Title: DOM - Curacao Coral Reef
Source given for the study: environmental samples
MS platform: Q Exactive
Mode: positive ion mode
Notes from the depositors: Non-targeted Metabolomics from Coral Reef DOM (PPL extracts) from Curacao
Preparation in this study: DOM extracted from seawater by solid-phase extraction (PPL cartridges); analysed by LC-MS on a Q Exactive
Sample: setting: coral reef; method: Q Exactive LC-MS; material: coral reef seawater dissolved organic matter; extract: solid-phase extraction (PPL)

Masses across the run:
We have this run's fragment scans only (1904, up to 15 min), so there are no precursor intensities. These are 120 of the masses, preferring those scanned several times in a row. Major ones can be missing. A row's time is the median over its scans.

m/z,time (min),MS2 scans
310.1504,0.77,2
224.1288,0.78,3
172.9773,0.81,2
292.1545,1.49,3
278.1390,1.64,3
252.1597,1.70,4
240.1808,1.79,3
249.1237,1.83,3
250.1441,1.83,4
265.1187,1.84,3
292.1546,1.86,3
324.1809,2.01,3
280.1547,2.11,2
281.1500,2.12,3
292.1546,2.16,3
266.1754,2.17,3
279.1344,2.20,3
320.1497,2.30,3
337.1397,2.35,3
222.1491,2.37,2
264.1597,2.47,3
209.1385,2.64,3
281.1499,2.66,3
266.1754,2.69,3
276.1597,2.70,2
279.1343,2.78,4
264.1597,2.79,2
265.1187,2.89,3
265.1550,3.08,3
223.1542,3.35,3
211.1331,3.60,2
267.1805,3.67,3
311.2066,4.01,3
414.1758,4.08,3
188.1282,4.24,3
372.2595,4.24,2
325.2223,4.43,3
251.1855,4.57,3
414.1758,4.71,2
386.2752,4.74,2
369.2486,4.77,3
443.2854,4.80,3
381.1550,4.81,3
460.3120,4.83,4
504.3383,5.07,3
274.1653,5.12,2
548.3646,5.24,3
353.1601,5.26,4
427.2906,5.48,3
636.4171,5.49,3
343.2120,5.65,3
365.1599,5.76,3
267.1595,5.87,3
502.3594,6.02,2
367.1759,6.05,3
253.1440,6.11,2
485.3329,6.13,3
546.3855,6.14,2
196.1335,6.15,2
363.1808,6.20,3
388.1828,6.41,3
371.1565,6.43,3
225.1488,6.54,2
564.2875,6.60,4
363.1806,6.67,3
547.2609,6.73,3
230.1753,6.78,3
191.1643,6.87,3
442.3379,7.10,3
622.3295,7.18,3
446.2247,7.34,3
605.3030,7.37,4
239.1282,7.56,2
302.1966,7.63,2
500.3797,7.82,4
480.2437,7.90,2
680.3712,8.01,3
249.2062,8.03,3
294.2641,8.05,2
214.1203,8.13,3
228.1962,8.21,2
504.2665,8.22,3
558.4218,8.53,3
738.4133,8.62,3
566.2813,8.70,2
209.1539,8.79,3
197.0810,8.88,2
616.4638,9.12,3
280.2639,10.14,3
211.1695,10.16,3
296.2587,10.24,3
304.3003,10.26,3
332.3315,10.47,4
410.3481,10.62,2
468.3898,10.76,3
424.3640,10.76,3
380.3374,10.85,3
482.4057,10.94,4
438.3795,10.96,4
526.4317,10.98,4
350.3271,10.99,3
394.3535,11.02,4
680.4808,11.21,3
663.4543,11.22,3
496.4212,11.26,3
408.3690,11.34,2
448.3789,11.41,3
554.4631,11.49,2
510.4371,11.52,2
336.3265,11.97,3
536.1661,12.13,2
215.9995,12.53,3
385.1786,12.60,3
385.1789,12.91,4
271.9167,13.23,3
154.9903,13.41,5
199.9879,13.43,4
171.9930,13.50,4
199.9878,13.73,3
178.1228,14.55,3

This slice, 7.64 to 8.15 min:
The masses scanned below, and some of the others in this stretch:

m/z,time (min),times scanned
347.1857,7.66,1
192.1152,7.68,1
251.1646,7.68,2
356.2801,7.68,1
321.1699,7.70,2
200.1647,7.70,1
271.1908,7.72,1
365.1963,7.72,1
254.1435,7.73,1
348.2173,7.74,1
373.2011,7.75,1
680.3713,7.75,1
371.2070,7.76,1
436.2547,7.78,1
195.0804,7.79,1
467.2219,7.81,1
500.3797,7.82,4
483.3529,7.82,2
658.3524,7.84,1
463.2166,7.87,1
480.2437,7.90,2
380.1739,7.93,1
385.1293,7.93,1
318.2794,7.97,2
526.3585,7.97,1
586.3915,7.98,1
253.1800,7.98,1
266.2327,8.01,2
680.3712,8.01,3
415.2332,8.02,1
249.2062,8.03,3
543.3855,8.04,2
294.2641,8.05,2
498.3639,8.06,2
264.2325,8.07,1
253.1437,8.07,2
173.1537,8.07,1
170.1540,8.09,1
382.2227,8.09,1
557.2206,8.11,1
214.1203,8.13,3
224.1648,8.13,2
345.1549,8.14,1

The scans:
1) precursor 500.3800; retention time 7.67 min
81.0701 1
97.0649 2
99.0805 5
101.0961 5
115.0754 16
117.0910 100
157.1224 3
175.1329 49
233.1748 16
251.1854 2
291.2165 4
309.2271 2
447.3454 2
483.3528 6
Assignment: Likely PPG (8), CC(O)COC(C)COC(C)COC(C)COC(C)COC(C)COC(C)COC(C)CO (C24H50O9, [M+NH4]+). Likely class: Organooxygen compounds.
Peak formulas, by exact mass:
- 483.3528 C24H51O9+ (loss of NH3)
- 233.1748 C12H25O4+
- 175.1329 C9H19O3+
- 117.0910 C6H13O2+
- 115.0754 C6H11O2+
- 101.0961 C6H13O+
- 99.0805 C6H11O+
Possible structures for C24H50O9 [M+NH4]+ (probability):
- PPG (8), CC(O)COC(C)COC(C)COC(C)COC(C)COC(C)COC(C)COC(C)CO, p=77%
- OCCCOCCCOCCCOCCCOCCCOCCCOCCCOCCCO, p=5%
- CC(O)COC(C)COC(C)COC(C)COCC(C)OCC(C)OCC(C)OCC(C)O, p=4%
- something else, p=14%

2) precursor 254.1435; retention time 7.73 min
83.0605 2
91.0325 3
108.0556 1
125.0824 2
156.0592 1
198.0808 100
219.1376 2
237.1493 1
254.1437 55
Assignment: C11H19N5S, seen as [M+H]+. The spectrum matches Irgarol, CSc1nc(NC2CC2)nc(NC(C)(C)C)n1 (MSI level 2). Class: Triazines.
Peak formulas, by exact mass:
- 254.1437 C11H20N5S+ precursor
- 198.0808 C7H12N5S+ (loss of C4H8)
- 156.0592 C6H10N3S+ (loss of C5H10N2)
- 125.0824 C5H9N4+
- 108.0556 C5H6N3+
- 91.0325 C2H7N2S+
- 83.0605 C4H7N2+

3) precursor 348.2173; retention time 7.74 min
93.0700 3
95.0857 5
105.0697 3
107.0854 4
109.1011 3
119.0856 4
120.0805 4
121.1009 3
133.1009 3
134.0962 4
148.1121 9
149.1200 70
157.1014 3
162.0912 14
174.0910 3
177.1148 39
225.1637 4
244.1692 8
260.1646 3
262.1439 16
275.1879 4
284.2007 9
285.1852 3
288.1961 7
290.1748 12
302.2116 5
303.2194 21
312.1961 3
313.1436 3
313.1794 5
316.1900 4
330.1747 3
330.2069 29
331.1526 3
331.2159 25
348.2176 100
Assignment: The ion is C20H30NO4+.
Peak formulas, by exact mass:
- 348.2176 C20H30NO4+ precursor
- 330.2069 C20H28NO3+ (loss of H2O)
- 316.1900 C19H26NO3+ (loss of CH4O)
- 313.1794 C20H25O3+ (loss of H2O + NH3)
- 303.2194 C19H29NO2+•
- 302.2116 C19H28NO2+ (loss of CH2O2)
- 290.1748 C17H24NO3+ (loss of C3H6O)
- 288.1961 C18H26NO2+ (loss of C2H4O2)
- 285.1852 C19H25O2+ (loss of CH5NO2)
- 284.2007 C19H26NO+ (loss of CH2O2 + H2O)
- 262.1439 C15H20NO3+ (loss of C5H10O)
- 260.1646 C16H22NO2+ (loss of C4H8O2)
- 244.1692 C16H22NO+
- 225.1637 C17H21+
- 162.0912 C10H12NO+
- 157.1014 C12H13+
- 149.1200 C10H15N+•
- 148.1121 C10H14N+
- 134.0962 C9H12N+
- 133.1009 C10H13+
- 121.1009 C9H13+
- 120.0805 C8H10N+
- 119.0856 C9H11+
- 107.0854 C8H11+
- 105.0697 C8H9+
- 95.0857 C7H11+

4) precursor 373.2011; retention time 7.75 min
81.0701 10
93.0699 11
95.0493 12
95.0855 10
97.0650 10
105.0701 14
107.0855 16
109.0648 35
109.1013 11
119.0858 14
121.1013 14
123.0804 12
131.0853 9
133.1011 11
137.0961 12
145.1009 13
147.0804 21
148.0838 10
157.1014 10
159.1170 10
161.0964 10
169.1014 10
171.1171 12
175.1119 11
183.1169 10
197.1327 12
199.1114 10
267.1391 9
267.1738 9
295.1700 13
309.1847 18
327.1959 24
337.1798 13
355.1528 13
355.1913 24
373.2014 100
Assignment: The ion is C22H29O5+.
Peak formulas, by exact mass:
- 373.2014 C22H29O5+ precursor
- 355.1913 C22H27O4+ (loss of H2O)
- 337.1798 C22H25O3+ (loss of 2 H2O)
- 327.1959 C21H27O3+ (loss of CH2O2)
- 309.1847 C21H25O2+ (loss of CH2O2 + H2O)
- 295.1700 C20H23O2+ (loss of C2H6O3)
- 267.1738 C19H23O+
- 199.1114 C14H15O+
- 197.1327 C15H17+
- 183.1169 C14H15+
- 175.1119 C12H15O+
- 171.1171 C13H15+
- 169.1014 C13H13+
- 161.0964 C11H13O+
- 159.1170 C12H15+
- 157.1014 C12H13+
- 147.0804 C10H11O+
- 145.1009 C11H13+
- 137.0961 C9H13O+
- 133.1011 C10H13+
- 131.0853 C10H11+
- 123.0804 C8H11O+
- 121.1013 C9H13+
- 119.0858 C9H11+
- 109.1013 C8H13+
- 109.0648 C7H9O+
- 107.0855 C8H11+
- 105.0701 C8H9+
- 97.0650 C6H9O+
- 95.0855 C7H11+
- 95.0493 C6H7O+
- 93.0699 C7H9+
- 81.0701 C6H9+

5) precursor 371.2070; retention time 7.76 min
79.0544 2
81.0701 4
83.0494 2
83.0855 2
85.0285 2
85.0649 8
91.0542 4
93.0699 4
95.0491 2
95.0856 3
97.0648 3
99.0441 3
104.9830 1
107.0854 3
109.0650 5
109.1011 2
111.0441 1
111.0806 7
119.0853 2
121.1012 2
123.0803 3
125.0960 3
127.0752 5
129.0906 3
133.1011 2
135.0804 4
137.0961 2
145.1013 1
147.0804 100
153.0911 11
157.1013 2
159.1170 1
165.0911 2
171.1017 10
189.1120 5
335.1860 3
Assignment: The ion is C19H31O7+.
Peak formulas, by exact mass:
- 189.1120 C9H17O4+
- 171.1017 C9H15O3+
- 153.0911 C9H13O2+
- 147.0804 C10H11O+
- 127.0752 C7H11O2+
- 111.0806 C7H11O+
- 109.0650 C7H9O+
- 85.0649 C5H9O+
- 81.0701 C6H9+

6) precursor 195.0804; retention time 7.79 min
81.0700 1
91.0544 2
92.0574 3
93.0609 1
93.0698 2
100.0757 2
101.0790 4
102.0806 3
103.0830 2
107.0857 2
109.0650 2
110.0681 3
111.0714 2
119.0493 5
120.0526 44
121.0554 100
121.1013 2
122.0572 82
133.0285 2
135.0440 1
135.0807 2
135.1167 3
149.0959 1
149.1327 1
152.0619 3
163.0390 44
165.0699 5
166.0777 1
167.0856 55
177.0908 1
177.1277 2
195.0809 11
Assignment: Ion formula probably C14H11O+. This spectrum alone may not be enough to confirm it. Some main peaks are unassigned, so the spectrum may be mixed.

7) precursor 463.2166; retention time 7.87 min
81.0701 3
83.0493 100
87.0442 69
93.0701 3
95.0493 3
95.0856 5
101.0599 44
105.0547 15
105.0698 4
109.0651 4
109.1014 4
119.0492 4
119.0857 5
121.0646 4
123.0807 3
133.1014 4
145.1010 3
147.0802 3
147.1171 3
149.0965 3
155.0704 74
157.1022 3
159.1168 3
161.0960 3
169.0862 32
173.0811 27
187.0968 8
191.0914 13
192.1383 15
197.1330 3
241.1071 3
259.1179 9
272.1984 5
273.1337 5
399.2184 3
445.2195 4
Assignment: C21H35O11+; most likely C21H34O11 as [M+H]+. No structure assigned. Likely class: Carboxylic acids and derivatives.
Peak formulas, by exact mass:
- 273.1337 C13H21O6+
- 259.1179 C12H19O6+
- 191.0914 C8H15O5+
- 187.0968 C9H15O4+
- 173.0811 C8H13O4+
- 169.0862 C9H13O3+
- 155.0704 C8H11O3+
- 119.0857 C9H11+
- 109.1014 C8H13+
- 105.0547 C4H9O3+
- 101.0599 C5H9O2+
- 95.0856 C7H11+
- 87.0442 C4H7O2+
- 83.0493 C5H7O+

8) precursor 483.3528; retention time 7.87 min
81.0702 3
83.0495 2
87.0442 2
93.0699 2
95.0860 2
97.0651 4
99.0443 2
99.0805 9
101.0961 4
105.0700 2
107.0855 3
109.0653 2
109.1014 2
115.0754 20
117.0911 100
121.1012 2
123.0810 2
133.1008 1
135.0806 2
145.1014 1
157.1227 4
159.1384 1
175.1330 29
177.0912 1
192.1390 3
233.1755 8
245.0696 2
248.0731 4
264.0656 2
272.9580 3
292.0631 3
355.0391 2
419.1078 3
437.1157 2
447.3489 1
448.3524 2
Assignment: This mass peaks at the same time as that of scan 1, and together they fit one molecule, C24H50O9, as [M+NH4]+ there and [M+H]+ here. [M+H]+ of C24H50O9; probably PPG (8), CC(O)COC(C)COC(C)COC(C)COC(C)COC(C)COC(C)COC(C)CO or a near isomer. Likely class: Organooxygen compounds.
Peak formulas, by exact mass:
- 233.1755 C12H25O4+
- 175.1330 C9H19O3+
- 157.1227 C9H17O2+
- 117.0911 C6H13O2+
- 115.0754 C6H11O2+
- 99.0805 C6H11O+
- 97.0651 C6H9O+
Possible structures for C24H50O9 [M+H]+ (probability):
- PPG (8), CC(O)COC(C)COC(C)COC(C)COC(C)COC(C)COC(C)COC(C)CO, p=32%
- CC(O)COC(C)COC(C)COC(C)COCC(C)OCC(C)OCC(C)OCC(C)O, p=6%
- something else, p=62%

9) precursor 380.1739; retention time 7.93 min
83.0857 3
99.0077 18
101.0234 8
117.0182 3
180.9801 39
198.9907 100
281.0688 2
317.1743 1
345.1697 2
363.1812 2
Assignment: [M+NH4]+ of C16H26O7S; best candidate, uncertain: Dicyclohexyl sulfosuccinate, O=C(CC(C(=O)OC1CCCCC1)S(=O)(=O)O)OC1CCCCC1. Likely class: Fatty Acyls.
Peak formulas, by exact mass:
- 198.9907 C4H7O7S+
- 180.9801 C4H5O6S+
- 101.0234 C4H5O3+
- 99.0077 C4H3O3+
Possible structures for C16H26O7S [M+NH4]+ (probability):
- Dicyclohexyl sulfosuccinate, O=C(CC(C(=O)OC1CCCCC1)S(=O)(=O)O)OC1CCCCC1, p=65%
- something else, p=35%

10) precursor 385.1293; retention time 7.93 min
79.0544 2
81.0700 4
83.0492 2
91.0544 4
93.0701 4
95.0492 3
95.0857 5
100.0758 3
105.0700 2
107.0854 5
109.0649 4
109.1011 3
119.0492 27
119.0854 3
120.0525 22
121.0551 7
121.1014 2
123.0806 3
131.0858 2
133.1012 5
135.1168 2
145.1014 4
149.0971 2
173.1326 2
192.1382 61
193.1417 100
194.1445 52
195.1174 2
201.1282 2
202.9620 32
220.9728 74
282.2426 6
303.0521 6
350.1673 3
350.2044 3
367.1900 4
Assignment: Elutes with scan 9, and the two masses fit one molecule, C16H26O7S, as [M+NH4]+ there and [M+Na]+ here. The ion is then C16H26NaO7S+.

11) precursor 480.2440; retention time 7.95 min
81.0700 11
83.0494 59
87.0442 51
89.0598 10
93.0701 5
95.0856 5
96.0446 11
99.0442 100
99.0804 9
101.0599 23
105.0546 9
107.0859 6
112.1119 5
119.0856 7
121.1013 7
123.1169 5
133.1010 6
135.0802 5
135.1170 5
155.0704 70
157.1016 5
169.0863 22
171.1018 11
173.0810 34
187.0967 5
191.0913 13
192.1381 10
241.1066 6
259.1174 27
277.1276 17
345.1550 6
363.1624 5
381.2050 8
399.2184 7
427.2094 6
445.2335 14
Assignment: Appears at about the same time as scan 7, and together they fit one molecule, C21H34O11, as [M+H]+ there and [M+NH4]+ here. So this ion is probably C21H38NO11+.
Peak formulas, by exact mass:
- 345.1550 C16H25O8+
- 277.1276 C12H21O7+
- 259.1174 C12H19O6+
- 241.1066 C12H17O5+
- 192.1381 C12H18NO+
- 191.0913 C8H15O5+
- 187.0967 C9H15O4+
- 173.0810 C8H13O4+
- 171.1018 C9H15O3+
- 169.0863 C9H13O3+
- 157.1016 C12H13+
- 155.0704 C8H11O3+
- 135.1170 C10H15+
- 135.0802 C9H11O+
- 133.1010 C10H13+
- 123.1169 C9H15+
- 121.1013 C9H13+
- 119.0856 C9H11+
- 107.0859 C8H11+
- 105.0546 C4H9O3+
- 101.0599 C5H9O2+
- 99.0804 C6H11O+
- 99.0442 C5H7O2+
- 95.0856 C7H11+
- 93.0701 C7H9+
- 89.0598 C4H9O2+
- 87.0442 C4H7O2+
- 83.0494 C5H7O+
- 81.0700 C6H9+

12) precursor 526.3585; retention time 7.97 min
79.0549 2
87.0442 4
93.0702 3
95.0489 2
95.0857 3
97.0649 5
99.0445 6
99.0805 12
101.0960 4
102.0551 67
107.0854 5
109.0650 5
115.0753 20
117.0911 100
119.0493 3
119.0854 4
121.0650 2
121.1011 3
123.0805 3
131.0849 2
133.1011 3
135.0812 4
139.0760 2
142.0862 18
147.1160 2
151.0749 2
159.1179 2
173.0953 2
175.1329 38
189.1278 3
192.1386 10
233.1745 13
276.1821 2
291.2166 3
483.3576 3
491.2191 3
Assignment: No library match. Tentative formulas, best first: C25H52NO10+ 0.65. Assuming C25H52NO10+: assigned ions: 233.1745 C12H25O4+, 192.1386 C12H18NO+, 175.1329 C9H19O3+, 117.0911 C6H13O2+, 115.0753 C6H11O2+, 109.0650 C7H9O+, 107.0854 C8H11+, 99.0805 C6H11O+, 99.0445 C5H7O2+, 97.0649 C6H9O+.

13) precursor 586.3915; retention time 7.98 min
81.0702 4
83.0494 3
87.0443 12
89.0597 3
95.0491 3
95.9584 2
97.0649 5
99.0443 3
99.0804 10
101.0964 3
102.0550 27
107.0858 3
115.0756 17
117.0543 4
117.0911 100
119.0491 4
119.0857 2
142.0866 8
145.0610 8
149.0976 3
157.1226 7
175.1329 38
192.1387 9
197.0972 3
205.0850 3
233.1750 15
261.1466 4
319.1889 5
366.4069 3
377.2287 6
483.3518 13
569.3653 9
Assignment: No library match. Tentative formulas, best first: C27H52N7O7+ 0.11. Small ions: 157.1226 C9H17O2+, 145.0610 C5H9N2O3+, 142.0866 C7H12NO2+, 117.0911 C6H13O2+, 115.0756 C6H11O2+, 102.0550 C4H8NO2+, 99.0804 C6H11O+, 97.0649 C6H9O+, 87.0443 C4H7O2+.

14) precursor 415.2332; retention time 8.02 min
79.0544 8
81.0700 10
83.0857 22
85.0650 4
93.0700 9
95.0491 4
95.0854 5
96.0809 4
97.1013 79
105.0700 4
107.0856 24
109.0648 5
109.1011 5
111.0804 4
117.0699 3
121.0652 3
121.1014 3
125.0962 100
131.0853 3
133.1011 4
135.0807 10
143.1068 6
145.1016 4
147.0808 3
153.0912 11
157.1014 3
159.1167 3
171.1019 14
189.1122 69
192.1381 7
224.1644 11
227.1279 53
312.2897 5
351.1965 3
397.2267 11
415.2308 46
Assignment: The ion is C21H35O8+.
Peak formulas, by exact mass:
- 415.2308 C21H35O8+ precursor
- 227.1279 C12H19O4+
- 189.1122 C9H17O4+
- 171.1019 C9H15O3+
- 153.0912 C9H13O2+
- 143.1068 C8H15O2+
- 135.0807 C9H11O+
- 125.0962 C8H13O+
- 111.0804 C7H11O+
- 109.1011 C8H13+
- 109.0648 C7H9O+
- 107.0856 C8H11+
- 97.1013 C7H13+
- 95.0854 C7H11+
- 93.0700 C7H9+
- 83.0857 C6H11+
- 81.0700 C6H9+
- 79.0544 C6H7+

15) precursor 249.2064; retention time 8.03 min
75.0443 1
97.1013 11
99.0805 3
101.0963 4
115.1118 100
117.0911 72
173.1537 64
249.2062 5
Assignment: The ion is C13H29O4+. Likely class: Organooxygen compounds.
Peak formulas, by exact mass:
- 249.2062 C13H29O4+ precursor
- 173.1537 C10H21O2+ (loss of C3H8O2)
- 117.0911 C6H13O2+
- 115.1118 C7H15O+
- 101.0963 C6H13O+
- 97.1013 C7H13+

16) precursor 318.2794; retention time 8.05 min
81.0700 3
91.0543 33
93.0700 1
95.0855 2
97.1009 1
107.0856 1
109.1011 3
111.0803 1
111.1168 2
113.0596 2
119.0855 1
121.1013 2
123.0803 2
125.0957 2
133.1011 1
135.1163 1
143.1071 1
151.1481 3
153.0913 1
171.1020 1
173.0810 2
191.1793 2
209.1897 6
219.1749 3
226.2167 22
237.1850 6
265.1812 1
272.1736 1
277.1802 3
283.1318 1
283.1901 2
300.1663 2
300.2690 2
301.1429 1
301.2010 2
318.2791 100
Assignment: The ion is C21H36NO+.
Peak formulas, by exact mass:
- 318.2791 C21H36NO+ precursor
- 300.2690 C21H34N+ (loss of H2O)
- 226.2167 C14H28NO+ (loss of C7H8)
- 219.1749 C15H23O+ (loss of C6H13N)
- 209.1897 C14H25O+
- 191.1793 C14H23+
- 151.1481 C11H19+
- 125.0957 C8H13O+
- 123.0803 C8H11O+
- 121.1013 C9H13+
- 111.1168 C8H15+
- 109.1011 C8H13+
- 107.0856 C8H11+
- 95.0855 C7H11+
- 91.0543 C7H7+
- 81.0700 C6H9+

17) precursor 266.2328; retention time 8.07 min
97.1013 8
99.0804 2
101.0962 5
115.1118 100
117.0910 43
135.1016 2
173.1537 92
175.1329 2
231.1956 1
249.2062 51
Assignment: Likely Tri(propylene glycol) butyl ether, CCCCOCC(C)OCC(C)OCC(C)O (C13H28O4, [M+NH4]+). Likely class: Organooxygen compounds.
Peak formulas, by exact mass:
- 249.2062 C13H29O4+ (loss of NH3)
- 173.1537 C10H21O2+
- 117.0910 C6H13O2+
- 115.1118 C7H15O+
- 101.0962 C6H13O+
- 97.1013 C7H13+
Possible structures for C13H28O4 [M+NH4]+ (probability):
- Tri(propylene glycol) butyl ether, CCCCOCC(C)OCC(C)OCC(C)O, p=71%
- 3-[3-(3-butoxypropoxy)propoxy]propan-1-ol, CCCCOCCCOCCCOCCCO, p=8%
- something else, p=21%

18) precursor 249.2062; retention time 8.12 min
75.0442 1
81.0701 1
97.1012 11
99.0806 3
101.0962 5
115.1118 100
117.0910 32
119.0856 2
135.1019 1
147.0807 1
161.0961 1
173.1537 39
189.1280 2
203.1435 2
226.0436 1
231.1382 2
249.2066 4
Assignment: Comes out with scan 17, and the two masses fit one molecule, C13H28O4, as [M+NH4]+ there and [M+H]+ here. That would make the ion C13H29O4+.
Peak formulas, by exact mass:
- 249.2066 C13H29O4+ precursor
- 173.1537 C10H21O2+ (loss of C3H8O2)
- 117.0910 C6H13O2+
- 115.1118 C7H15O+
- 101.0962 C6H13O+
- 97.1012 C7H13+

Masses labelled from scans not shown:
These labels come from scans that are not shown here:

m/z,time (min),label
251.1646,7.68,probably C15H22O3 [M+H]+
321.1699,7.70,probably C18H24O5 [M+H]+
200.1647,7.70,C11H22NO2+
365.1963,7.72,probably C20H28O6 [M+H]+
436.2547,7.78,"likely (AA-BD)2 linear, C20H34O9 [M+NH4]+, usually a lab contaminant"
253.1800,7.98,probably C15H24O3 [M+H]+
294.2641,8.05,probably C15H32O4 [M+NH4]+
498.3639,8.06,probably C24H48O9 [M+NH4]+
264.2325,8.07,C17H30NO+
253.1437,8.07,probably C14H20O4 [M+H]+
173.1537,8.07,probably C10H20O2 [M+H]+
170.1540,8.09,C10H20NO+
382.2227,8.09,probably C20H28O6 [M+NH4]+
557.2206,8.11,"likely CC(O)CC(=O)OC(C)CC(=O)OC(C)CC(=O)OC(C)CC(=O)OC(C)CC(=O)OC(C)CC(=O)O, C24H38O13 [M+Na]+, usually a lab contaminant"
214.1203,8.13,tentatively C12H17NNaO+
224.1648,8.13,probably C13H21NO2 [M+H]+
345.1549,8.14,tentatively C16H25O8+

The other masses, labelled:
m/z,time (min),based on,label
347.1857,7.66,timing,probably [M+H-H2O]+ of the molecule that gives 365.1963 (C20H28O6)
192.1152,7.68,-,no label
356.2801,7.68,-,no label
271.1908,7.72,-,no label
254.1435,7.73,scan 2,"putatively Irgarol, C11H19N5S [M+H]+"
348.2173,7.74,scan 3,C20H30NO4+
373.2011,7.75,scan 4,C22H29O5+
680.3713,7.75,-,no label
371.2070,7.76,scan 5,C19H31O7+
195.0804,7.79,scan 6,tentatively C14H11O+ (the spectrum may be mixed)
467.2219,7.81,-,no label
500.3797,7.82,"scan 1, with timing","probably [M+NH4]+ of the molecule that gives 483.3529 (likely PPG (8) or an isomer), usually a lab contaminant"
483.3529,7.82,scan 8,"likely PPG (8) or an isomer, C24H50O9 [M+H]+, usually a lab contaminant"
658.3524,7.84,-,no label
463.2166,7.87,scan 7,probably C21H34O11 [M+H]+
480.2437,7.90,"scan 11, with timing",probably [M+NH4]+ of the molecule that gives 463.2166 (C21H34O11)
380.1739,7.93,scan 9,"tentatively Dicyclohexyl sulfosuccinate, C16H26O7S [M+NH4]+, usually a lab contaminant"
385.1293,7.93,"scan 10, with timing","probably [M+Na]+ of the molecule that gives 380.1739 (tentatively Dicyclohexyl sulfosuccinate), usually a lab contaminant"
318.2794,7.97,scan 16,C21H36NO+
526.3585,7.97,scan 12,no label
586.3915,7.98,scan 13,no label
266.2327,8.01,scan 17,"likely Tri(propylene glycol) butyl ether, C13H28O4 [M+NH4]+, usually a lab contaminant"
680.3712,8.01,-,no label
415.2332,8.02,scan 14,C21H35O8+
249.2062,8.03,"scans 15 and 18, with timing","probably [M+H]+ of the molecule that gives 266.2327 (likely Tri(propylene glycol) butyl ether), usually a lab contaminant"
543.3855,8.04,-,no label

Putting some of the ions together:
- At 7.72 min, 2 masses probably come from one molecule, C20H28O6: 365.1963 [M+H]+ and 347.1857 [M+H-H2O]+.
- At 7.82 min, 2 masses probably come from one molecule, likely PPG (8) or an isomer (C24H50O9), usually a lab contaminant: 483.3529 [M+H]+ and 500.3797 [M+NH4]+.
- At 7.87 min, 2 masses probably come from one molecule, C21H34O11: 463.2166 [M+H]+ and 480.2437 [M+NH4]+.
- At 7.93 min, 2 masses probably come from one molecule, tentatively Dicyclohexyl sulfosuccinate (C16H26O7S), usually a lab contaminant: 380.1739 [M+NH4]+ and 385.1293 [M+Na]+.
- At 8.01 min, 2 masses probably come from one molecule, likely Tri(propylene glycol) butyl ether (C13H28O4), usually a lab contaminant: 266.2327 [M+NH4]+ and 249.2062 [M+H]+.